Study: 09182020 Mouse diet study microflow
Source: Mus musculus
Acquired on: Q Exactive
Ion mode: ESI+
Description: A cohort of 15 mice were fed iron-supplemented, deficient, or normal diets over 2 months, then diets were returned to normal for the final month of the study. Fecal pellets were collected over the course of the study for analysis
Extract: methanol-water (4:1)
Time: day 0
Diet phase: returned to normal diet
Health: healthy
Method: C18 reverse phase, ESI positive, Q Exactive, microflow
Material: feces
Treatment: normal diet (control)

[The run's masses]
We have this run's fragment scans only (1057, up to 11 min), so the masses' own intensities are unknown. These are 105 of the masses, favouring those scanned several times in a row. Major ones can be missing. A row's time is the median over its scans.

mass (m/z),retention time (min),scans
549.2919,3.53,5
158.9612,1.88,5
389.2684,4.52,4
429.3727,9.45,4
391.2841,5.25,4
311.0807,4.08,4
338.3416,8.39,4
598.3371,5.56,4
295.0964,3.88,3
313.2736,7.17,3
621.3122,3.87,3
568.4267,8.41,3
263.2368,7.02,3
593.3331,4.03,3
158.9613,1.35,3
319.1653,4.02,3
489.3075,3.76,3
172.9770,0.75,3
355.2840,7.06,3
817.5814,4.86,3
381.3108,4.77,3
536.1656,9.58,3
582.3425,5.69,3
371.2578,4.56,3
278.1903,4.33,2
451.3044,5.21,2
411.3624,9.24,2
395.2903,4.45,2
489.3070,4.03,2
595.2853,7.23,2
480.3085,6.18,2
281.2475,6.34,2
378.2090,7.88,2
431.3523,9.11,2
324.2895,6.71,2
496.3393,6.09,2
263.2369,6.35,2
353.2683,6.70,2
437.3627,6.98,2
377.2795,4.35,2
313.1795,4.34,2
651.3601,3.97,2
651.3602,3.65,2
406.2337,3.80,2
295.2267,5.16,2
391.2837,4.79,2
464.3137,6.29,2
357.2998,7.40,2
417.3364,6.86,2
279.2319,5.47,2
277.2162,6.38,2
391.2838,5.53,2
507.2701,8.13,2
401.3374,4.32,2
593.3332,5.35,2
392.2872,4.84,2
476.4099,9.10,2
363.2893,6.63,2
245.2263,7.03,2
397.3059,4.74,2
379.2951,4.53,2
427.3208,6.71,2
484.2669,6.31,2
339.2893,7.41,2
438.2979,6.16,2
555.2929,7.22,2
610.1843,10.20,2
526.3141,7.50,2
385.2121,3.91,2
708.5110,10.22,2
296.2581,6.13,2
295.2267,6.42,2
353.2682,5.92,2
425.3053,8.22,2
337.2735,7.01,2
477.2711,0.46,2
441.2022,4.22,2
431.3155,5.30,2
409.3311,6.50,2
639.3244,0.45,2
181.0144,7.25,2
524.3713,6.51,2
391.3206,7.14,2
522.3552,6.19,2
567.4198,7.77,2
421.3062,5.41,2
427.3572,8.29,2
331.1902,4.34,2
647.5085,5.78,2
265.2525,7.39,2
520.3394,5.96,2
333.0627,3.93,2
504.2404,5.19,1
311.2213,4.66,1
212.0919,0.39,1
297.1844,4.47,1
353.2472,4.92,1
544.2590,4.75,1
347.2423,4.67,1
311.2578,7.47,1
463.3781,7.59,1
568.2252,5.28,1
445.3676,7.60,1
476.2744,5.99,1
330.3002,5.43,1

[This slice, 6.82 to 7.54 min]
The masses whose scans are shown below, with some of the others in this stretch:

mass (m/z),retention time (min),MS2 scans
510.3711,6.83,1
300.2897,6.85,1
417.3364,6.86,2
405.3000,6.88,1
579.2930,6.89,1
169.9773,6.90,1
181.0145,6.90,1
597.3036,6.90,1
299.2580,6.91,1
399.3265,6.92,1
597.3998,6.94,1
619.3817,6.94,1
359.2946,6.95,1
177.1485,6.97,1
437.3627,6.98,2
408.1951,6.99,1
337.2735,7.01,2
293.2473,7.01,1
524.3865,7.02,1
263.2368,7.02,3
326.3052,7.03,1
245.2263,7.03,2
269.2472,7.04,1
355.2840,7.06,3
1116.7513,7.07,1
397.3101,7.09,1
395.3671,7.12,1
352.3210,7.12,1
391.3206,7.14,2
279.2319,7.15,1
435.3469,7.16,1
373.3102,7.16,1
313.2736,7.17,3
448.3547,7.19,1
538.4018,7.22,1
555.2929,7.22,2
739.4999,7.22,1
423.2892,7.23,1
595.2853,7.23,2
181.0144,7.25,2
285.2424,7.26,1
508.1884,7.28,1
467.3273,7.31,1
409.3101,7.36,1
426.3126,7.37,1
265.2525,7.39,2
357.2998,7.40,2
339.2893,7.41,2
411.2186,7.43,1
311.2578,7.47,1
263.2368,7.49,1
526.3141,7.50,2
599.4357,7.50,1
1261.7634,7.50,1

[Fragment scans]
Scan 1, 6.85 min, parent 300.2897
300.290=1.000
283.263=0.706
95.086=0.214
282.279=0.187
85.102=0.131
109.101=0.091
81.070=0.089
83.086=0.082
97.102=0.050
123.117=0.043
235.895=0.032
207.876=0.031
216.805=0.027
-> Likely Palmitoylethanolamide, CCCCCCCCCCCCCCCC(=O)NCCO or a close isomer (C18H37NO2, [M+H]+).
Fragment ions:
81.070 = C6H9+
83.086 = C6H11+
85.102 = C6H13+
95.086 = C7H11+
97.102 = C7H13+
109.101 = C8H13+
123.117 = C9H15+
282.279 = C18H36NO+ (loss of H2O)
283.263 = C18H35O2+ (loss of NH3)
300.290 = precursor

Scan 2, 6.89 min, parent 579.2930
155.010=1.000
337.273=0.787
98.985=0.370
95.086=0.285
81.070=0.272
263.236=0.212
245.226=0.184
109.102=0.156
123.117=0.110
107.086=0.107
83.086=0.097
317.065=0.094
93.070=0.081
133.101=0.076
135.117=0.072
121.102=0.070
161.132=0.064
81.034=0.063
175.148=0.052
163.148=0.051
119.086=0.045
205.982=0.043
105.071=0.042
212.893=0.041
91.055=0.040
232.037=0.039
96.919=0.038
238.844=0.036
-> Ion formula probably C27H48O11P+.
Fragment ions:
81.034 = C5H5O+
81.070 = C6H9+
83.086 = C6H11+
91.055 = C7H7+
93.070 = C7H9+
95.086 = C7H11+
98.985 = H4O4P+
105.071 = C8H9+
107.086 = C8H11+
109.102 = C8H13+
119.086 = C9H11+
123.117 = C9H15+
133.101 = C10H13+
135.117 = C10H15+
155.010 = C3H8O5P+
161.132 = C12H17+
163.148 = C12H19+
175.148 = C13H19+
245.226 = C18H29+
317.065 = C9H18O10P+

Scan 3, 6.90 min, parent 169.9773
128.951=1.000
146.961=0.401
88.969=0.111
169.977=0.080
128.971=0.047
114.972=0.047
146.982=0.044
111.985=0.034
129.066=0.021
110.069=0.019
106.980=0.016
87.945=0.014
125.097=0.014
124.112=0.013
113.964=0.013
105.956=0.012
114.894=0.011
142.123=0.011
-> Reads as inorganic or metal-containing ion.

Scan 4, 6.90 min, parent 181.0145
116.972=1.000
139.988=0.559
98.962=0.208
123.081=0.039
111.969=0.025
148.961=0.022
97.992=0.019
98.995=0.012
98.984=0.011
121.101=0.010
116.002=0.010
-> Reads as inorganic or metal-containing ion.

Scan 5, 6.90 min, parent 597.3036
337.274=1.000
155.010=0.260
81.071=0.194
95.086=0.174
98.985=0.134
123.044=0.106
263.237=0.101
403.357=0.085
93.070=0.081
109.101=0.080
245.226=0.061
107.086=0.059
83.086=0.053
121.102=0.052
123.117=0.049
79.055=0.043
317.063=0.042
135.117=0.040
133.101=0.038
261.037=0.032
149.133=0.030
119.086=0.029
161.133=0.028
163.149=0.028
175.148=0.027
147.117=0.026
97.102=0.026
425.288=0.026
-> Tentatively the lipid LPI 18:2 (C27H49O12P, [M+H]+).
Fragment ions:
79.055 = C6H7+
81.071 = C6H9+
83.086 = C6H11+
93.070 = C7H9+
95.086 = C7H11+
98.985 = H4O4P+
107.086 = C8H11+
109.101 = C8H13+
123.044 = C7H7O2+
123.117 = C9H15+
135.117 = C10H15+
155.010 = C3H8O5P+
245.226 = C18H29+
263.237 = C18H31O+
337.274 = C21H37O3+

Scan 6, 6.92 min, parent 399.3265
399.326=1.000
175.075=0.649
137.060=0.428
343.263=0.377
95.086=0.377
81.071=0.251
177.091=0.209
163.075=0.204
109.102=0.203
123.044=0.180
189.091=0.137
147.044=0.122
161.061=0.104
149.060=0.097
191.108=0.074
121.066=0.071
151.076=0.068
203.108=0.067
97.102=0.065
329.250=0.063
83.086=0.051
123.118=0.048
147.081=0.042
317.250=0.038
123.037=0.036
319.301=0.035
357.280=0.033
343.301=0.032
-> Ion formula C27H43O2+; adduct and structure open. A better scan would help confirm this.
Fragment ions:
81.071 = C6H9+
83.086 = C6H11+
95.086 = C7H11+
97.102 = C7H13+
109.102 = C8H13+
121.066 = C8H9O+
123.044 = C7H7O2+
123.118 = C9H15+
137.060 = C8H9O2+
147.044 = C9H7O2+
147.081 = C10H11O+
149.060 = C9H9O2+
151.076 = C9H11O2+
161.061 = C10H9O2+
163.075 = C10H11O2+
175.075 = C11H11O2+
177.091 = C11H13O2+
189.091 = C12H13O2+
191.108 = C12H15O2+
319.301 = C22H39O+ (loss of C5H4O)
343.263 = C23H35O2+ (loss of C4H8)
343.301 = C24H39O+ (loss of C3H4O)
357.280 = C24H37O2+ (loss of C3H6)
399.326 = precursor

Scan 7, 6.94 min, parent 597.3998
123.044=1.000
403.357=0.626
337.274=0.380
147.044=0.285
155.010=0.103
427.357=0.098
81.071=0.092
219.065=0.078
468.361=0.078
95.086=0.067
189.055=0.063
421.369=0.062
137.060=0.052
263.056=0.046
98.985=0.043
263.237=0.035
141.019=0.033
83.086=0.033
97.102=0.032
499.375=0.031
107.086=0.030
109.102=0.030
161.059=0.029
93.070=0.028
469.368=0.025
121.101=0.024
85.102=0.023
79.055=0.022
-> Ion formula probably C33H57O9+.
Fragment ions:
81.071 = C6H9+
95.086 = C7H11+
123.044 = C7H7O2+
137.060 = C8H9O2+
147.044 = C9H7O2+
189.055 = C11H9O3+
219.065 = C12H11O4+
263.056 = C13H11O6+
337.274 = C21H37O3+
403.357 = C27H47O2+
421.369 = C27H49O3+
427.357 = C29H47O2+

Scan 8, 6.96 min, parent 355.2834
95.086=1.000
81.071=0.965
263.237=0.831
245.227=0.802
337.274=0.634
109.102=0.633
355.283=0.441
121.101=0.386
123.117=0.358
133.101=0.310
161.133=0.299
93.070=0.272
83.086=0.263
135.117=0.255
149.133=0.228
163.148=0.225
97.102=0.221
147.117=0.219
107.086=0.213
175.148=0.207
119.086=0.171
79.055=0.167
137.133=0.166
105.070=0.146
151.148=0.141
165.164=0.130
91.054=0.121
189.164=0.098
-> C21H39O4+; most likely C21H38O4 as [M+H]+. No structure assigned.
Fragment ions:
79.055 = C6H7+
81.071 = C6H9+
83.086 = C6H11+
91.054 = C7H7+
93.070 = C7H9+
95.086 = C7H11+
97.102 = C7H13+
105.070 = C8H9+
107.086 = C8H11+
109.102 = C8H13+
119.086 = C9H11+
123.117 = C9H15+
133.101 = C10H13+
135.117 = C10H15+
137.133 = C10H17+
147.117 = C11H15+
149.133 = C11H17+
151.148 = C11H19+
161.133 = C12H17+
163.148 = C12H19+
165.164 = C12H21+
175.148 = C13H19+
189.164 = C14H21+
245.227 = C18H29+
263.237 = C18H31O+ (loss of C3H8O3)
337.274 = C21H37O3+ (loss of H2O)
355.283 = precursor

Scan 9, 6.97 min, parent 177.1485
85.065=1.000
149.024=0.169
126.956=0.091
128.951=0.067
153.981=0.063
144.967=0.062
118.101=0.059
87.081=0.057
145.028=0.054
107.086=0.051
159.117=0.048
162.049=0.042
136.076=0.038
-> Ranked ion formulas (unconfirmed): C9H21O3+, score 0.35.

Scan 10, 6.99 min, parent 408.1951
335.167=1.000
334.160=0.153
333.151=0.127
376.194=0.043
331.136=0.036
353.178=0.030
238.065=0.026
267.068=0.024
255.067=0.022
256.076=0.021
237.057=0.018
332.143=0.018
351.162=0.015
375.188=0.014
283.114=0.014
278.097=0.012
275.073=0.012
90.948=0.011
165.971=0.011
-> Ranked ion formulas (unconfirmed): C28H26NO2+, score 0.63; C20H30N3O4S+, score 0.16. The first would be C28H25NO2 as [M+H]+.

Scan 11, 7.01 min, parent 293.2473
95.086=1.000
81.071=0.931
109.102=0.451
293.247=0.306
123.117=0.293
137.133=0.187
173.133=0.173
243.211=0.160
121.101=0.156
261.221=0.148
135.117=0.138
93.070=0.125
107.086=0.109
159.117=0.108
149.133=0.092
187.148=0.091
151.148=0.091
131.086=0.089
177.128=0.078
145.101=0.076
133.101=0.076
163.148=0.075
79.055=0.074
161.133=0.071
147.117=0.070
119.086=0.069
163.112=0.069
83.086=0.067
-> Tentatively the lipid FA 18:3 methyl ester (C19H32O2, [M+H]+).
Fragment ions:
79.055 = C6H7+
81.071 = C6H9+
83.086 = C6H11+
93.070 = C7H9+
95.086 = C7H11+
107.086 = C8H11+
109.102 = C8H13+
119.086 = C9H11+
123.117 = C9H15+
131.086 = C10H11+
133.101 = C10H13+
135.117 = C10H15+
137.133 = C10H17+
145.101 = C11H13+
147.117 = C11H15+
149.133 = C11H17+
151.148 = C11H19+
159.117 = C12H15+
161.133 = C12H17+
163.112 = C11H15O+
163.148 = C12H19+
177.128 = C12H17O+
243.211 = C18H27+
261.221 = C18H29O+ (loss of CH4O)
293.247 = precursor

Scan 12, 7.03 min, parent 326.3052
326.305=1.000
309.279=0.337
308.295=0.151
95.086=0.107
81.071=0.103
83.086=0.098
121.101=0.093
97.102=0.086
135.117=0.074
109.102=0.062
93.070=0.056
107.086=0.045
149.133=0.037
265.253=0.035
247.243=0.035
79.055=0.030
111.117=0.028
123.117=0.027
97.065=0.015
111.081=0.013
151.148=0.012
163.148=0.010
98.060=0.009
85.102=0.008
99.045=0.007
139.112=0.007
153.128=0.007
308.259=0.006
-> Tentatively the lipid NAE 18:1 (C20H39NO2, [M+H]+).
Fragment ions:
79.055 = C6H7+
81.071 = C6H9+
83.086 = C6H11+
93.070 = C7H9+
95.086 = C7H11+
97.065 = C6H9O+
97.102 = C7H13+
107.086 = C8H11+
109.102 = C8H13+
111.117 = C8H15+
123.117 = C9H15+
135.117 = C10H15+
149.133 = C11H17+
247.243 = C18H31+
265.253 = C18H33O+ (loss of C2H7NO)
308.295 = C20H38NO+ (loss of H2O)
309.279 = C20H37O2+ (loss of NH3)
326.305 = precursor

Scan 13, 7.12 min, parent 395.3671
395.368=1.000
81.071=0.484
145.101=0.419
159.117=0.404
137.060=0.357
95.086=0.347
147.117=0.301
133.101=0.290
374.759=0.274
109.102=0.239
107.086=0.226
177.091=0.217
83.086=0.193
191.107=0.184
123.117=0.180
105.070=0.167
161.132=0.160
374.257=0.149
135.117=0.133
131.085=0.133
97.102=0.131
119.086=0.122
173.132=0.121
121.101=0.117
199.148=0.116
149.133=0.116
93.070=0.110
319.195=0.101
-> Ion formula probably C29H47+.
Fragment ions:
81.071 = C6H9+
83.086 = C6H11+
93.070 = C7H9+
95.086 = C7H11+
97.102 = C7H13+
105.070 = C8H9+
107.086 = C8H11+
109.102 = C8H13+
119.086 = C9H11+
123.117 = C9H15+
131.085 = C10H11+
133.101 = C10H13+
135.117 = C10H15+
145.101 = C11H13+
147.117 = C11H15+
149.133 = C11H17+
159.117 = C12H15+
161.132 = C12H17+
173.132 = C13H17+
199.148 = C15H19+
395.368 = precursor

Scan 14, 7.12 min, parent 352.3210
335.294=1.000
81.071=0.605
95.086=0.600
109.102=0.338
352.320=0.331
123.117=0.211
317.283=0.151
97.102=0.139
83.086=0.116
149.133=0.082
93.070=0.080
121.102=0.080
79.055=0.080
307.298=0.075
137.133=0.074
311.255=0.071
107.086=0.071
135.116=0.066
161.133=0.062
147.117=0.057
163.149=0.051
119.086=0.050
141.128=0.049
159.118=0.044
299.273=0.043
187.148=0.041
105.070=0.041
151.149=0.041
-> Tentatively the lipid FA 22:3 (C22H38O2, [M+NH4]+).
Fragment ions:
79.055 = C6H7+
81.071 = C6H9+
83.086 = C6H11+
93.070 = C7H9+
95.086 = C7H11+
97.102 = C7H13+
105.070 = C8H9+
107.086 = C8H11+
109.102 = C8H13+
119.086 = C9H11+
123.117 = C9H15+
135.116 = C10H15+
137.133 = C10H17+
141.128 = C9H17O+
147.117 = C11H15+
149.133 = C11H17+
151.149 = C11H19+
159.118 = C12H15+
161.133 = C12H17+
163.149 = C12H19+
187.148 = C14H19+
299.273 = C22H35+ (loss of 2 H2O + NH3)
335.294 = C22H39O2+ (loss of NH3)
352.320 = precursor

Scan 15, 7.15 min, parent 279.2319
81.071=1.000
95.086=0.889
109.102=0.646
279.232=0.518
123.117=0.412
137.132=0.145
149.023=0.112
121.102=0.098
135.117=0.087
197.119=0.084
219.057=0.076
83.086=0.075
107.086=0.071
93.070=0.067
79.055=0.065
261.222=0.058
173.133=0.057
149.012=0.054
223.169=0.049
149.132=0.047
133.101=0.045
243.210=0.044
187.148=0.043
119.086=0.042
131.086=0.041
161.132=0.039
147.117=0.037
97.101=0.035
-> Likely the lipid FA 18:3 (C18H30O2, [M+H]+).
Fragment ions:
79.055 = C6H7+
81.071 = C6H9+
83.086 = C6H11+
93.070 = C7H9+
95.086 = C7H11+
107.086 = C8H11+
109.102 = C8H13+
119.086 = C9H11+
123.117 = C9H15+
131.086 = C10H11+
133.101 = C10H13+
135.117 = C10H15+
137.132 = C10H17+
149.132 = C11H17+
223.169 = C14H23O2+ (loss of C4H8)
243.210 = C18H27+ (loss of 2 H2O)
261.222 = C18H29O+ (loss of H2O)
279.232 = precursor

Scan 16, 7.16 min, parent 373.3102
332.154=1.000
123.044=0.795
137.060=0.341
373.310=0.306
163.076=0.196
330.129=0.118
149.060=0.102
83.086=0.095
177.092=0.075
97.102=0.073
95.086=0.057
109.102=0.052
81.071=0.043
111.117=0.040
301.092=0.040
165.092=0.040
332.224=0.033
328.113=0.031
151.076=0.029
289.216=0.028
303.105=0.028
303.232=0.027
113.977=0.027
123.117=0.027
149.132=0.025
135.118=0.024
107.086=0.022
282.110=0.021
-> Ion formula probably C25H41O2+.
Fragment ions:
81.071 = C6H9+
83.086 = C6H11+
95.086 = C7H11+
97.102 = C7H13+
109.102 = C8H13+
111.117 = C8H15+
123.044 = C7H7O2+
137.060 = C8H9O2+
149.060 = C9H9O2+
163.076 = C10H11O2+
177.092 = C11H13O2+
373.310 = precursor
Chance of each structure for C25H40O2 [M+H]+:
5-(10,13-Nonadecadienyl)-1,3-benzenediol, CCCCCC=CCC=CCCCCCCCCCc1cc(O)cc(O)c1, p=0.21
CCCCCCCCC=CCCCCCCCCCC1=CC(=O)C=CC1=O (in silico), p=0.03
2-nonadeca-1,3-dienylbenzene-1,3-diol, CCCCCCCCCCCCCCCC=CC=Cc1c(O)cccc1O, p=0.03
something else, p=0.73

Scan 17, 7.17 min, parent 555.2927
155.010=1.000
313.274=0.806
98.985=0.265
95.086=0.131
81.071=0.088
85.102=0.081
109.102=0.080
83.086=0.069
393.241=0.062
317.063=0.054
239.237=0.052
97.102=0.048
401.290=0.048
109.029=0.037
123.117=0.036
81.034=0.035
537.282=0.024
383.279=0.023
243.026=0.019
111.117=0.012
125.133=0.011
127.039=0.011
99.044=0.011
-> Likely the lipid LPI 16:0 (C25H49O12P, [M+H-H2O]+).
Fragment ions:
81.071 = C6H9+
83.086 = C6H11+
85.102 = C6H13+
95.086 = C7H11+
97.102 = C7H13+
98.985 = H4O4P+
109.102 = C8H13+
155.010 = C3H8O5P+
239.237 = C16H31O+
313.274 = C19H37O3+
317.063 = C9H18O10P+
393.241 = C19H38O6P+
401.290 = C22H41O6+

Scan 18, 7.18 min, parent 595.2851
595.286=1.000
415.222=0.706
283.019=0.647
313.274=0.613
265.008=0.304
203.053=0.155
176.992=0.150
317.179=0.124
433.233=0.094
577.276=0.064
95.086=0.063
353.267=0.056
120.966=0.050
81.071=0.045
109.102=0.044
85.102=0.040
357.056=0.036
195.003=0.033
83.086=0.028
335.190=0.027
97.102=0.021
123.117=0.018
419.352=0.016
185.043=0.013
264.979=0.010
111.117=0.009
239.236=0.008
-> Likely the lipid LPI 16:0 (C25H49O12P, [M+Na]+).
Fragment ions:
81.071 = C6H9+
85.102 = C6H13+
95.086 = C7H11+
109.102 = C8H13+
176.992 = C3H7NaO5P+
195.003 = C3H9NaO6P+
203.053 = C6H12NaO6+
265.008 = C6H11NaO8P+
283.019 = C6H13NaO9P+
313.274 = C19H37O3+
353.267 = C19H38NaO4+
357.056 = C9H19NaO11P+
415.222 = C19H37NaO6P+
433.233 = C19H39NaO7P+
577.276 = C25H47NaO11P+ (loss of H2O)
595.286 = precursor

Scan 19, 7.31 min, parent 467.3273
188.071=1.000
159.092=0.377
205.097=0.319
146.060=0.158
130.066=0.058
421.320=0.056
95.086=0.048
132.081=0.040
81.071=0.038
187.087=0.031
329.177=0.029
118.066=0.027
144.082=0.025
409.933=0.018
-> Tentatively the lipid FA 18:2 amide of tryptophan (C29H42N2O3, [M+H]+).
Fragment ions:
95.086 = C7H11+
130.066 = C9H8N+
146.060 = C9H8NO+
159.092 = C10H11N2+
188.071 = C11H10NO2+
205.097 = C11H13N2O2+

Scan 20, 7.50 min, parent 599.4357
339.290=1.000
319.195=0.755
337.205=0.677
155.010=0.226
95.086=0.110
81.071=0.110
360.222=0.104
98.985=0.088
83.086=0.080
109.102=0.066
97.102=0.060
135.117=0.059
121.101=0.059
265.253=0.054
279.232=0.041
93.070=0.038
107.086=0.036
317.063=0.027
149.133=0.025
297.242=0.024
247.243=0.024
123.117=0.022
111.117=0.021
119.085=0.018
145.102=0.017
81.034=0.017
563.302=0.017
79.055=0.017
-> Fragments with one fitting formula: 135.117 C10H15+, 109.102 C8H13+, 97.102 C7H13+, 95.086 C7H11+, 83.086 C6H11+, 81.071 C6H9+.

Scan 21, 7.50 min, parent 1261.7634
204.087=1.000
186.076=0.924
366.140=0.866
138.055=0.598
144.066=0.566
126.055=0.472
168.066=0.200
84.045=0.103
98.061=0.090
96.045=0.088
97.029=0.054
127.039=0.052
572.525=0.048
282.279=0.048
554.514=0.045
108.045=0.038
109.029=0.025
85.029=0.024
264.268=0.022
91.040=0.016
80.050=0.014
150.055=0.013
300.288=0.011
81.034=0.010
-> Ion formula probably C60H113N2O25+. This ion alone may not settle the call.
Fragment ions:
84.045 = C4H6NO+
96.045 = C5H6NO+
97.029 = C5H5O2+
98.061 = C5H8NO+
126.055 = C6H8NO2+
127.039 = C6H7O3+
138.055 = C7H8NO2+
144.066 = C6H10NO3+
168.066 = C8H10NO3+
186.076 = C8H12NO4+
204.087 = C8H14NO5+
282.279 = C18H36NO+
366.140 = C14H24NO10+

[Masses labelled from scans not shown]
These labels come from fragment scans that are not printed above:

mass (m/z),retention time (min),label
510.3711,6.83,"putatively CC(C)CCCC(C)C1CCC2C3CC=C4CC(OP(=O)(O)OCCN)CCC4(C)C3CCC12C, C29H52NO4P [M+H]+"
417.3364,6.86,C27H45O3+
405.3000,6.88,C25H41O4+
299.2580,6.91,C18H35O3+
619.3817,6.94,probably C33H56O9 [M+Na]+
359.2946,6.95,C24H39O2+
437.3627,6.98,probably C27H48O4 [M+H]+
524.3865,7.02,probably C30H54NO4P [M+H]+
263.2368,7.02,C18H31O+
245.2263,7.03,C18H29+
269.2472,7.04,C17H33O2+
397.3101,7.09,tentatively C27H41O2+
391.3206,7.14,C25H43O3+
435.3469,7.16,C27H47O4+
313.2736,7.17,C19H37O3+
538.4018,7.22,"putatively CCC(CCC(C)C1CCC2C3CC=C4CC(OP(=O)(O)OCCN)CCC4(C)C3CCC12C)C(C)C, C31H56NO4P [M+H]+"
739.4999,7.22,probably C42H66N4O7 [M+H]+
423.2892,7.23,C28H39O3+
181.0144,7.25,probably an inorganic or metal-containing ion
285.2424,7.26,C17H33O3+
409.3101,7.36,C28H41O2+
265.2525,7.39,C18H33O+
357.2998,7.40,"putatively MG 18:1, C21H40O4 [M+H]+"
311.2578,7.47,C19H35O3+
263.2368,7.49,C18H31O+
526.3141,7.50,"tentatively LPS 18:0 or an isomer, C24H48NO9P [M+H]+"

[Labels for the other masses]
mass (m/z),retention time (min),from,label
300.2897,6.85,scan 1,"likely Palmitoylethanolamide or an isomer, C18H37NO2 [M+H]+"
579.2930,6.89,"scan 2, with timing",probably [M+H-H2O]+ of the molecule that gives 597.3036 (tentatively LPI 18:2)
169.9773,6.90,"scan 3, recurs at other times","probably an inorganic or metal-containing ion (perhaps background, or a peak's tail)"
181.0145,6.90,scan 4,probably an inorganic or metal-containing ion
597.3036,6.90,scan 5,"tentatively LPI 18:2, C27H49O12P [M+H]+"
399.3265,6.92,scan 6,probably C27H43O2+
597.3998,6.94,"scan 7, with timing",probably [M+H]+ of the molecule that gives 619.3817 (C33H56O9)
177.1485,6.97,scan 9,unknown
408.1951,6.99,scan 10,unknown
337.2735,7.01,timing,probably [M+H-H2O]+ of the molecule that gives 355.2840 (C21H38O4)
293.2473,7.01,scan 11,"tentatively FA 18:3 methyl ester, C19H32O2 [M+H]+"
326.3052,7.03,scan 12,"tentatively NAE 18:1, C20H39NO2 [M+H]+"
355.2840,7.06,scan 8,probably C21H38O4 [M+H]+
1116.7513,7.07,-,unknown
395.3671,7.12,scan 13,tentatively C29H47+
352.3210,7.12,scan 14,"tentatively FA 22:3, C22H38O2 [M+NH4]+"
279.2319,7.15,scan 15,"likely FA 18:3, C18H30O2 [M+H]+"
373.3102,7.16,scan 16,tentatively C25H41O2+
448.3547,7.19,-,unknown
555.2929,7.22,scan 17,"likely LPI 16:0, C25H49O12P [M+H-H2O]+"
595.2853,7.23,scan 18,"likely LPI 16:0, C25H49O12P [M+Na]+"
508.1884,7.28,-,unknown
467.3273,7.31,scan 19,"tentatively FA 18:2 amide of tryptophan, C29H42N2O3 [M+H]+"
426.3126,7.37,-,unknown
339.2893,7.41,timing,probably [M+H-H2O]+ of the molecule that gives 357.2998 (putatively MG 18:1)
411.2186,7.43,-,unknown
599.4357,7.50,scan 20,unknown
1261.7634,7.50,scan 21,tentatively C60H113N2O25+

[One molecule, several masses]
- At 6.90 min, 2 masses probably come from one molecule, tentatively LPI 18:2 (C27H49O12P): 597.3036 [M+H]+ and 579.2930 [M+H-H2O]+.
- At 6.94 min, 2 masses probably come from one molecule, C33H56O9: 619.3817 [M+Na]+ and 597.3998 [M+H]+.
- At 7.06 min, 2 masses probably come from one molecule, C21H38O4: 355.2840 [M+H]+ and 337.2735 [M+H-H2O]+.
- At 7.40 min, 2 masses probably come from one molecule, putatively MG 18:1 (C21H40O4): 357.2998 [M+H]+ and 339.2893 [M+H-H2O]+.